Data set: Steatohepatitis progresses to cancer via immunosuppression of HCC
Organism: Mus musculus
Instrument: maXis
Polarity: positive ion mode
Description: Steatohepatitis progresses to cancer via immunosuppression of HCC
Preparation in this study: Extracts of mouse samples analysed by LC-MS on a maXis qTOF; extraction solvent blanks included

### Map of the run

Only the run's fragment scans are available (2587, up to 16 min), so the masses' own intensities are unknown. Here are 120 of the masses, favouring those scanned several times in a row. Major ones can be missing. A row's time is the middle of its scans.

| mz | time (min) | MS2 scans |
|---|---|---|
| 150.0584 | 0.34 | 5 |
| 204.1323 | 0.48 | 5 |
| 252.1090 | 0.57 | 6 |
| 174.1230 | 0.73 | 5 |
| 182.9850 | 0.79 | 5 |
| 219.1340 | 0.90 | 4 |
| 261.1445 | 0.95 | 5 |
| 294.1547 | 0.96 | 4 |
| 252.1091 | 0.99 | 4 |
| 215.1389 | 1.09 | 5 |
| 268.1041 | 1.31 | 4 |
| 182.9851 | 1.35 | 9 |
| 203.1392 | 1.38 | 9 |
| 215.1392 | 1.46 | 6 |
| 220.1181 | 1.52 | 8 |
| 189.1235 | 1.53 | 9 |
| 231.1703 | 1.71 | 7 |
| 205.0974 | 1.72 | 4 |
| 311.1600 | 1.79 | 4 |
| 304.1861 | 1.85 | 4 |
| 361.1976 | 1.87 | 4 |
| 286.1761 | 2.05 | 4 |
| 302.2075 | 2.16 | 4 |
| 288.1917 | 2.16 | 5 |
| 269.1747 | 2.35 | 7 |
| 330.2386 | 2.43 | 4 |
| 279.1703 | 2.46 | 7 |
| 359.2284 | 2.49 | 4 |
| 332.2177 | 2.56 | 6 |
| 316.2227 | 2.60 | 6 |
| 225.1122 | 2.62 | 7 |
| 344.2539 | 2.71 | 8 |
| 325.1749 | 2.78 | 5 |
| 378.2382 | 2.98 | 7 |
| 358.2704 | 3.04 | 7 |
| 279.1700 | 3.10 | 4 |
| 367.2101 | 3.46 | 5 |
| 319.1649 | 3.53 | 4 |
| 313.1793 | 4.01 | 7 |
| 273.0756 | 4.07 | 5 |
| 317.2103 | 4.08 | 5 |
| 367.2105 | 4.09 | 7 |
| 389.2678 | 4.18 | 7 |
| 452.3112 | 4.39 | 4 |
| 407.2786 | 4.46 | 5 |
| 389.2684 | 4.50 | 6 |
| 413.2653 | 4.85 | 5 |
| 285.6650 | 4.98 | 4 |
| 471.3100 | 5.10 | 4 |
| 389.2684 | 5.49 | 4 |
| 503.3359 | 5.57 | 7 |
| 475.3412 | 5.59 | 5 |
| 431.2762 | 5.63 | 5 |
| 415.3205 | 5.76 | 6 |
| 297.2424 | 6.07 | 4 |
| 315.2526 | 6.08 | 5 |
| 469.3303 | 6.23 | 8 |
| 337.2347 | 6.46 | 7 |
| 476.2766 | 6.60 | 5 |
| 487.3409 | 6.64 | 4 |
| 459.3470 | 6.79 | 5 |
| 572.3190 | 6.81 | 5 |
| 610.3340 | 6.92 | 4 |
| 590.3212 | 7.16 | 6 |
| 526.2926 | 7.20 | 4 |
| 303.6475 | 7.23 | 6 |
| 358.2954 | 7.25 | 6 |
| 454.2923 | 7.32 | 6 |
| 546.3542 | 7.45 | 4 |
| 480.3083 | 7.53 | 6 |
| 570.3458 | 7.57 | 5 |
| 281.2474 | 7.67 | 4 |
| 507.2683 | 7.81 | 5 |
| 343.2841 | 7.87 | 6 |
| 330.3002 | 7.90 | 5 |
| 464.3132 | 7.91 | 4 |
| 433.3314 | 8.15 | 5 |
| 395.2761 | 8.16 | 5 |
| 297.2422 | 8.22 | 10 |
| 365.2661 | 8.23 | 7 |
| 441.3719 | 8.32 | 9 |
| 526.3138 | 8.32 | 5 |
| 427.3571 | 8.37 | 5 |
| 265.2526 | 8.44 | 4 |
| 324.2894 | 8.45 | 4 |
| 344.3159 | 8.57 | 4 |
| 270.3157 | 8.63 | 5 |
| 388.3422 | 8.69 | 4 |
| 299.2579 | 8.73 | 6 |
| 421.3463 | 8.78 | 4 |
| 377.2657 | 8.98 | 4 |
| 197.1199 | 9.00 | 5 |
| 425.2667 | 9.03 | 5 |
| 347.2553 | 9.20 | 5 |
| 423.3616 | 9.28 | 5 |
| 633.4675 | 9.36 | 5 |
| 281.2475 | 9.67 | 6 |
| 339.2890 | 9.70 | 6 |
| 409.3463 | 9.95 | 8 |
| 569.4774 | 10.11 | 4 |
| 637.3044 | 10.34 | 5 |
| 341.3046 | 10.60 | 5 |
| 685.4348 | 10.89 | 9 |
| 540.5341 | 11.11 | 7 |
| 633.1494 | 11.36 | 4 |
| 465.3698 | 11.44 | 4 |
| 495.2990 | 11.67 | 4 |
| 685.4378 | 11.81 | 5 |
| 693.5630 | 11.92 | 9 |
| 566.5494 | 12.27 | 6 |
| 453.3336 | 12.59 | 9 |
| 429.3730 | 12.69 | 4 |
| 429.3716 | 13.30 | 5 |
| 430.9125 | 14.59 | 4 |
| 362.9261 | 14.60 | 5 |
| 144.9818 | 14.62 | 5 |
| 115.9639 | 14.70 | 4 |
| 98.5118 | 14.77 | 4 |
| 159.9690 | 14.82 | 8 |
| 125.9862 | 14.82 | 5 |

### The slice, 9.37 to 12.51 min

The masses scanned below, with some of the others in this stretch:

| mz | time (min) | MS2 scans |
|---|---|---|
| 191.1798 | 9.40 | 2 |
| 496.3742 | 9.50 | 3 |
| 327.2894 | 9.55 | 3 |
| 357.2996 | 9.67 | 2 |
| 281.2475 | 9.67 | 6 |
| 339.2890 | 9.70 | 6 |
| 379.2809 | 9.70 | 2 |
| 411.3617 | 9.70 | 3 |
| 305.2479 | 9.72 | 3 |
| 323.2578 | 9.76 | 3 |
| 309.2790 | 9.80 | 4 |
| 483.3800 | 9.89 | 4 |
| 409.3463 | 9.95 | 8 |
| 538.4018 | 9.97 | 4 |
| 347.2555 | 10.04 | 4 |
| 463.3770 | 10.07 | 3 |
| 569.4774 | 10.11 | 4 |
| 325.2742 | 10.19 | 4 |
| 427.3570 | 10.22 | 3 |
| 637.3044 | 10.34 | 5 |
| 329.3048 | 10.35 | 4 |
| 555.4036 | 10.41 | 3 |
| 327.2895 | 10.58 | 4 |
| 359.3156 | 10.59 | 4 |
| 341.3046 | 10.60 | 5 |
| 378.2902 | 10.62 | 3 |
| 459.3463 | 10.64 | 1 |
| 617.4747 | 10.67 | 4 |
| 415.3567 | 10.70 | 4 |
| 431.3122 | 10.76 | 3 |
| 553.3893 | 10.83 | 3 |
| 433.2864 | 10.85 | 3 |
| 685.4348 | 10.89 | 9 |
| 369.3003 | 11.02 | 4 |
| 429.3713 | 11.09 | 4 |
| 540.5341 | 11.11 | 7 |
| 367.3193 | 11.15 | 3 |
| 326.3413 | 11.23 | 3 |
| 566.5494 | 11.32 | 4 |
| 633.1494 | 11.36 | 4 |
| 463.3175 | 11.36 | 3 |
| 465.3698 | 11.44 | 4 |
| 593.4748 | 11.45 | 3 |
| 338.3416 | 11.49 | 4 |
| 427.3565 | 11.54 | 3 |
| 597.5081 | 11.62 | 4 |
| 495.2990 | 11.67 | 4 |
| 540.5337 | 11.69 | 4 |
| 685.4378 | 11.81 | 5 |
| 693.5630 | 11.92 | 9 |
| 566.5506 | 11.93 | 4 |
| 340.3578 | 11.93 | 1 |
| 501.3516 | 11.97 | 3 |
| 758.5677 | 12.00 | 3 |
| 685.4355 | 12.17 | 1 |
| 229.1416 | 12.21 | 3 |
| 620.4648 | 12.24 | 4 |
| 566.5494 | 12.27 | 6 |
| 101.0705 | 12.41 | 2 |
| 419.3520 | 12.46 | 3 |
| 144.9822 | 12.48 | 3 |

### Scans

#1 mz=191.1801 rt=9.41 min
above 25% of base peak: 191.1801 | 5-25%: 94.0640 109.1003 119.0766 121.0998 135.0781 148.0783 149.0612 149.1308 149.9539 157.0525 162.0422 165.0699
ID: Best ion formula, uncertain: C14H23+. Possibly formed in the source.

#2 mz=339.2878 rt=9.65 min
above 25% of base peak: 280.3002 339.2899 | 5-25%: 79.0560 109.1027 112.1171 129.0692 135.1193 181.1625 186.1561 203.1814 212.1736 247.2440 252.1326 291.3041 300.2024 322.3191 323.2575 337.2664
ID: Best ion formula, uncertain: C21H39O3+. A better scan would help confirm this.

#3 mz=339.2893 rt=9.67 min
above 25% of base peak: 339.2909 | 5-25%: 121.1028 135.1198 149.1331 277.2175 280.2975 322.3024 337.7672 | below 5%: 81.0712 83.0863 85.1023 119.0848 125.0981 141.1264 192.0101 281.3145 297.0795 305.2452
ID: Best ion formula, uncertain: C21H39O3+.

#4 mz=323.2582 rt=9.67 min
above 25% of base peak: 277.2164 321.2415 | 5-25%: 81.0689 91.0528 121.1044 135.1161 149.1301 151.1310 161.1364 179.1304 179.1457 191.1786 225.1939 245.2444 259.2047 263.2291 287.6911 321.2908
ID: C20H35O3+; most likely C20H34O3 as [M+H]+. No structure assigned. Confidence 0.82. Likely class: Fatty Acyls.
Fragment ions: 135.1161 C10H15+; 191.1786 C14H23+; 259.2047 C18H27O+; 277.2164 C18H29O2+ loss of C2H6O

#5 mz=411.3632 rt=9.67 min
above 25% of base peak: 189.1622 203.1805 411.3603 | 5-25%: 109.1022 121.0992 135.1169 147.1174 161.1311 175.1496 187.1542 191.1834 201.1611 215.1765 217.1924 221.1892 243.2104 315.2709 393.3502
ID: Best ion formula, uncertain: C29H47O+.

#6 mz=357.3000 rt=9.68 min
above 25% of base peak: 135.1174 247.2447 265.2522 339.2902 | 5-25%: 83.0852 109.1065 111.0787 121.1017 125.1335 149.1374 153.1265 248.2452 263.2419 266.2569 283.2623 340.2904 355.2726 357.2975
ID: Ion formula C21H41O4+; adduct and structure open. A better scan would help confirm this. Confidence 0.98.
Fragment ions: 83.0852 C6H11+; 121.1017 C9H13+; 135.1174 C10H15+; 153.1265 C10H17O+; 265.2522 C18H33O+ loss of C3H8O3; 283.2623 C18H35O2+ loss of C3H6O2; 339.2902 C21H39O3+ loss of H2O; 357.2975 C21H41O4+ (precursor)

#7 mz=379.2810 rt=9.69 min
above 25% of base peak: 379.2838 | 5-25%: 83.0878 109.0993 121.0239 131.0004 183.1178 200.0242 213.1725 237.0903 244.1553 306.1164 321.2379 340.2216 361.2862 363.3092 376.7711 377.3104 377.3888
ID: Ion formula C21H40NaO4+; adduct and structure open. This ion alone may not settle the call. Some main peaks are unassigned, so the spectrum may be mixed.

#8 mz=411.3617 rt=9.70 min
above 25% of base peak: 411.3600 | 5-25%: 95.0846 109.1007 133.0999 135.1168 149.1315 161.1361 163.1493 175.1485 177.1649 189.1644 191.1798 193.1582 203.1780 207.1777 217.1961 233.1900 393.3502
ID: C29H47O+; most likely C29H46O as [M+H]+. No structure assigned. Confidence 0.85. Likely class: Prenol lipids.
Fragment ions: 95.0846 C7H11+; 109.1007 C8H13+; 135.1168 C10H15+; 149.1315 C11H17+; 175.1485 C13H19+; 189.1644 C14H21+; 191.1798 C14H23+; 193.1582 C13H21O+; 217.1961 C16H25+; 233.1900 C16H25O+; 393.3502 C29H45+ loss of H2O; 411.3600 C29H47O+ (precursor)
Possible structures for C29H46O [M+H]+ (probability): CC1(C)CCC2CCC3(C)C(=CCC4C5(C)CCC(=O)C(C)(C)C5CCC43C)C2C1, p=0.29; CC1CCC2(C)CCC3(C)C(=CCC4C5(C)CCC(=O)C(C)C5CCC43C)C2C1C, p=0.03; none of these, p=0.68

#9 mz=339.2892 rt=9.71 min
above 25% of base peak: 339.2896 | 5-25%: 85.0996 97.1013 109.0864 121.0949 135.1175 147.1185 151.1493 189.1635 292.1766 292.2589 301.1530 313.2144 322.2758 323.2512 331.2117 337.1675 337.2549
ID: Best ion formula, uncertain: C21H39O3+.

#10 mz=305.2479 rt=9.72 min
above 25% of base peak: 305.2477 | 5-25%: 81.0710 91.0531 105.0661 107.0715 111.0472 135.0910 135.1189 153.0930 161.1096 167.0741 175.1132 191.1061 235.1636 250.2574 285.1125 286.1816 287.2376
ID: Ion formula C20H33O2+; adduct and structure open.

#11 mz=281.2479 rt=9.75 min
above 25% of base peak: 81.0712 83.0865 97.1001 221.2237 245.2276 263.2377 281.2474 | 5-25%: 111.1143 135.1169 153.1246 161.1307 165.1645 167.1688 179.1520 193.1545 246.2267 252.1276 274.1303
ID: Ion formula C18H33O2+; adduct and structure open.

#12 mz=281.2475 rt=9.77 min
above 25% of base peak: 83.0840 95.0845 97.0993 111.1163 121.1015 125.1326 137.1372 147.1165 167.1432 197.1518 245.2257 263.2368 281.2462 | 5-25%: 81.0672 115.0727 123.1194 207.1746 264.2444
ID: Ion formula C18H33O2+; adduct and structure open.

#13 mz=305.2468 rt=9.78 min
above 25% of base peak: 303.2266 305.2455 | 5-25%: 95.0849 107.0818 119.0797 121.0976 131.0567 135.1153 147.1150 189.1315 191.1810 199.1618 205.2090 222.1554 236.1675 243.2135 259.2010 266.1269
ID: Small ions: 95.0849 C7H11+.

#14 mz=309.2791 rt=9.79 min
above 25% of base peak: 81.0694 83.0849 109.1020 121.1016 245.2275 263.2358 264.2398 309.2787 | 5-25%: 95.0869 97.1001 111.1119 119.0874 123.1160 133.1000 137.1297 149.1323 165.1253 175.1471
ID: Ion formula C20H37O2+; adduct and structure open. A better scan would help confirm this.

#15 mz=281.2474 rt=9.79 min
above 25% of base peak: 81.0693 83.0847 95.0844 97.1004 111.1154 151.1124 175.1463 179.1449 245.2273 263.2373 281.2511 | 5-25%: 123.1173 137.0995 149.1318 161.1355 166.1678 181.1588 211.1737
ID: Tentatively the lipid FA 18:2 (C18H32O2, [M+H]+).

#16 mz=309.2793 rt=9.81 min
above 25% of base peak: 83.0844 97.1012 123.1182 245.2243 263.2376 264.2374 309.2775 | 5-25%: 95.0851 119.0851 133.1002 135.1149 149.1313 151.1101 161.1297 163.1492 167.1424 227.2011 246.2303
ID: Ion formula C20H37O2+; adduct and structure open. A better scan would help confirm this.

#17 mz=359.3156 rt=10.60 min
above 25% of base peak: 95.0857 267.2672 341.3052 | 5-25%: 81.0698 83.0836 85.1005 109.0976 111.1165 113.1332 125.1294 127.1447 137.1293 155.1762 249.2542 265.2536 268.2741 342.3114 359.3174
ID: Ion formula C21H43O4+; adduct and structure open. Confidence 1.00. Likely class: Glycerolipids.
Fragment ions: 81.0698 C6H9+; 85.1005 C6H13+; 95.0857 C7H11+; 111.1165 C8H15+; 113.1332 C8H17+; 265.2536 C18H33O+; 267.2672 C18H35O+ loss of C3H8O3; 341.3052 C21H41O3+ loss of H2O; 359.3174 C21H43O4+ (precursor)

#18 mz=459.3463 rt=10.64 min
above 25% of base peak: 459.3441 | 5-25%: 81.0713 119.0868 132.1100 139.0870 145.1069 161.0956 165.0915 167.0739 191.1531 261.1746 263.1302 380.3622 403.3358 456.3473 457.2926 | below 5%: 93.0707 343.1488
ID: Best ion formula, uncertain: C29H47O4+.

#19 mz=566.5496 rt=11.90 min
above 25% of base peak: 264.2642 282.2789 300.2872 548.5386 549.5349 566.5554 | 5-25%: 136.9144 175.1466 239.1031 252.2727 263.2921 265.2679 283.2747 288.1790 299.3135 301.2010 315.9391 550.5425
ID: Mass differences fit H2O to 548.5386.

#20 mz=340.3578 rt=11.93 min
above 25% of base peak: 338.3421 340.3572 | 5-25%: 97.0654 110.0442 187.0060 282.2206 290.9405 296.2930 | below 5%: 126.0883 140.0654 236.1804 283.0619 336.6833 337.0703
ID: Ion formula C22H46NO+; adduct and structure open. A better scan would help confirm this.

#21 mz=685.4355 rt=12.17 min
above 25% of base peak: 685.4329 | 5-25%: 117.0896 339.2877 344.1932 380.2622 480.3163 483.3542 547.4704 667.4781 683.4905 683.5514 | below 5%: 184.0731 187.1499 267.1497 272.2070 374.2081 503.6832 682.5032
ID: Ion formula C42H63NaO4P+; adduct and structure open. This ion alone may not settle the call.

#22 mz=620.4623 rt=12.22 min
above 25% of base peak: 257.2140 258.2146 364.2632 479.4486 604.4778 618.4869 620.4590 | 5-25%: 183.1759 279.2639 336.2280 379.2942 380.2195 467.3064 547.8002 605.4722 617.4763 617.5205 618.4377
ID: Probably PE O-28:1, C33H66NO7P, as [M+H]+.

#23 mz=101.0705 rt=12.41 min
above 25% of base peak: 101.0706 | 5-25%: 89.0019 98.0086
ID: Ion formula C4H9N2O+; adduct and structure open. A better scan would help confirm this.

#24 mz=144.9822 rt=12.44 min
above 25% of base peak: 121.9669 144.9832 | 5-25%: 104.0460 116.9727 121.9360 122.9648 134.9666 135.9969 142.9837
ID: Likely inorganic or metal-containing ion. Confidence 0.80.

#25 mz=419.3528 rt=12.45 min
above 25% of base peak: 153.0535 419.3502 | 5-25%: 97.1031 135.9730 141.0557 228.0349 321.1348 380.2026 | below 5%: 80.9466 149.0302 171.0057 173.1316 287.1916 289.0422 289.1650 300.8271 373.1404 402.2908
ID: Best ion formula, uncertain: C27H47O3+. A better scan would help confirm this.

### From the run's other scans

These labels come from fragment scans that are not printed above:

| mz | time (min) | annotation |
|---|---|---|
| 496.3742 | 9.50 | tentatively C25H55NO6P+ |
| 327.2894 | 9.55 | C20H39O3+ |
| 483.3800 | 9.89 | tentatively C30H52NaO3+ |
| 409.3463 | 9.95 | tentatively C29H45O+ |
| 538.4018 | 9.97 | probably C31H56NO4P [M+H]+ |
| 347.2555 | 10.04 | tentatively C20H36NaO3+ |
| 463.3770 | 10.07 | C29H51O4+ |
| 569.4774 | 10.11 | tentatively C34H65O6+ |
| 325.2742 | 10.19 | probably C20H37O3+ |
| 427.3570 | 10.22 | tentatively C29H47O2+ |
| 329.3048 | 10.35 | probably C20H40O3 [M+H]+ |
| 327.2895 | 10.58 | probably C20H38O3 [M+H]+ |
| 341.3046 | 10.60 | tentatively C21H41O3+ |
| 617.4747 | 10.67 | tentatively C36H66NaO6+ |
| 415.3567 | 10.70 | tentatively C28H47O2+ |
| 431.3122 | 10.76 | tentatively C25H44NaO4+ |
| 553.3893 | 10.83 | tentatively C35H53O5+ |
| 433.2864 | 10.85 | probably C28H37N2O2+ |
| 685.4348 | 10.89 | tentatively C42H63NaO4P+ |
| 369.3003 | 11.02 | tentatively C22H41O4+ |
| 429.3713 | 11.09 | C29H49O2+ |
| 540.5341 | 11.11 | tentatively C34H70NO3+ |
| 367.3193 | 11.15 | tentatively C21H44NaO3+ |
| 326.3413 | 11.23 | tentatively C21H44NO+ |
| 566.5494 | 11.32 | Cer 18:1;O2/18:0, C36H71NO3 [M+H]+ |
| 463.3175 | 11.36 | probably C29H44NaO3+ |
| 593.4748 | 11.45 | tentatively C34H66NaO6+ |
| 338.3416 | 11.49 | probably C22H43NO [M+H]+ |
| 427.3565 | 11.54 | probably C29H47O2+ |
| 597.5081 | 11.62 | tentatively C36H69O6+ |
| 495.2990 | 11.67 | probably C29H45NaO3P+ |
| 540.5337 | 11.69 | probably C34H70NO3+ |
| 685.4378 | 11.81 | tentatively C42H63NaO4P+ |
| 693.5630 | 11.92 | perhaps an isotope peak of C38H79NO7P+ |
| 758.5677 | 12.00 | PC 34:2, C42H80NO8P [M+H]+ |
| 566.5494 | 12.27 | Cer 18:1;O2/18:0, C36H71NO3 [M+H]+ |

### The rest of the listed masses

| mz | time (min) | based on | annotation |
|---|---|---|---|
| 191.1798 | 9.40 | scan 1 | tentatively C14H23+ |
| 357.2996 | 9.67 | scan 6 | probably C21H41O4+ |
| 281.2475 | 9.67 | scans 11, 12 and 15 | tentatively FA 18:2, C18H32O2 [M+H]+ |
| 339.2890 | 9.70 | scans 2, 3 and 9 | tentatively C21H39O3+ |
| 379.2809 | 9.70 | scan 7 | probably C21H40NaO4+ (the spectrum may be mixed) |
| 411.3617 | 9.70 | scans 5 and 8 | probably C29H46O [M+H]+ |
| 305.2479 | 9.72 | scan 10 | probably C20H33O2+ |
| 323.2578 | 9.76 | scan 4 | probably C20H34O3 [M+H]+ |
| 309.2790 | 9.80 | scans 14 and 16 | probably C20H37O2+ |
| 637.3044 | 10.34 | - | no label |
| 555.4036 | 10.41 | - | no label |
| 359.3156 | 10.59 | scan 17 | C21H43O4+ |
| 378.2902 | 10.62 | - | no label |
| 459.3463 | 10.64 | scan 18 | tentatively C29H47O4+ |
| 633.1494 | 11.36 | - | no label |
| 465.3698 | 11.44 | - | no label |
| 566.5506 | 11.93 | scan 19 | no label |
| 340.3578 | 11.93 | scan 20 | probably C22H46NO+ |
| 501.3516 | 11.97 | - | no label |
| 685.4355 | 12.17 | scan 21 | probably C42H63NaO4P+ |
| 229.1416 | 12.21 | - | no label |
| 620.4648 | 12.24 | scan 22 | likely PE O-28:1, C33H66NO7P [M+H]+ |
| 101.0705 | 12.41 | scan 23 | probably C4H9N2O+ |
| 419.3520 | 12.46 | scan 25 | tentatively C27H47O3+ |
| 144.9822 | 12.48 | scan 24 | probably an inorganic or metal-containing ion |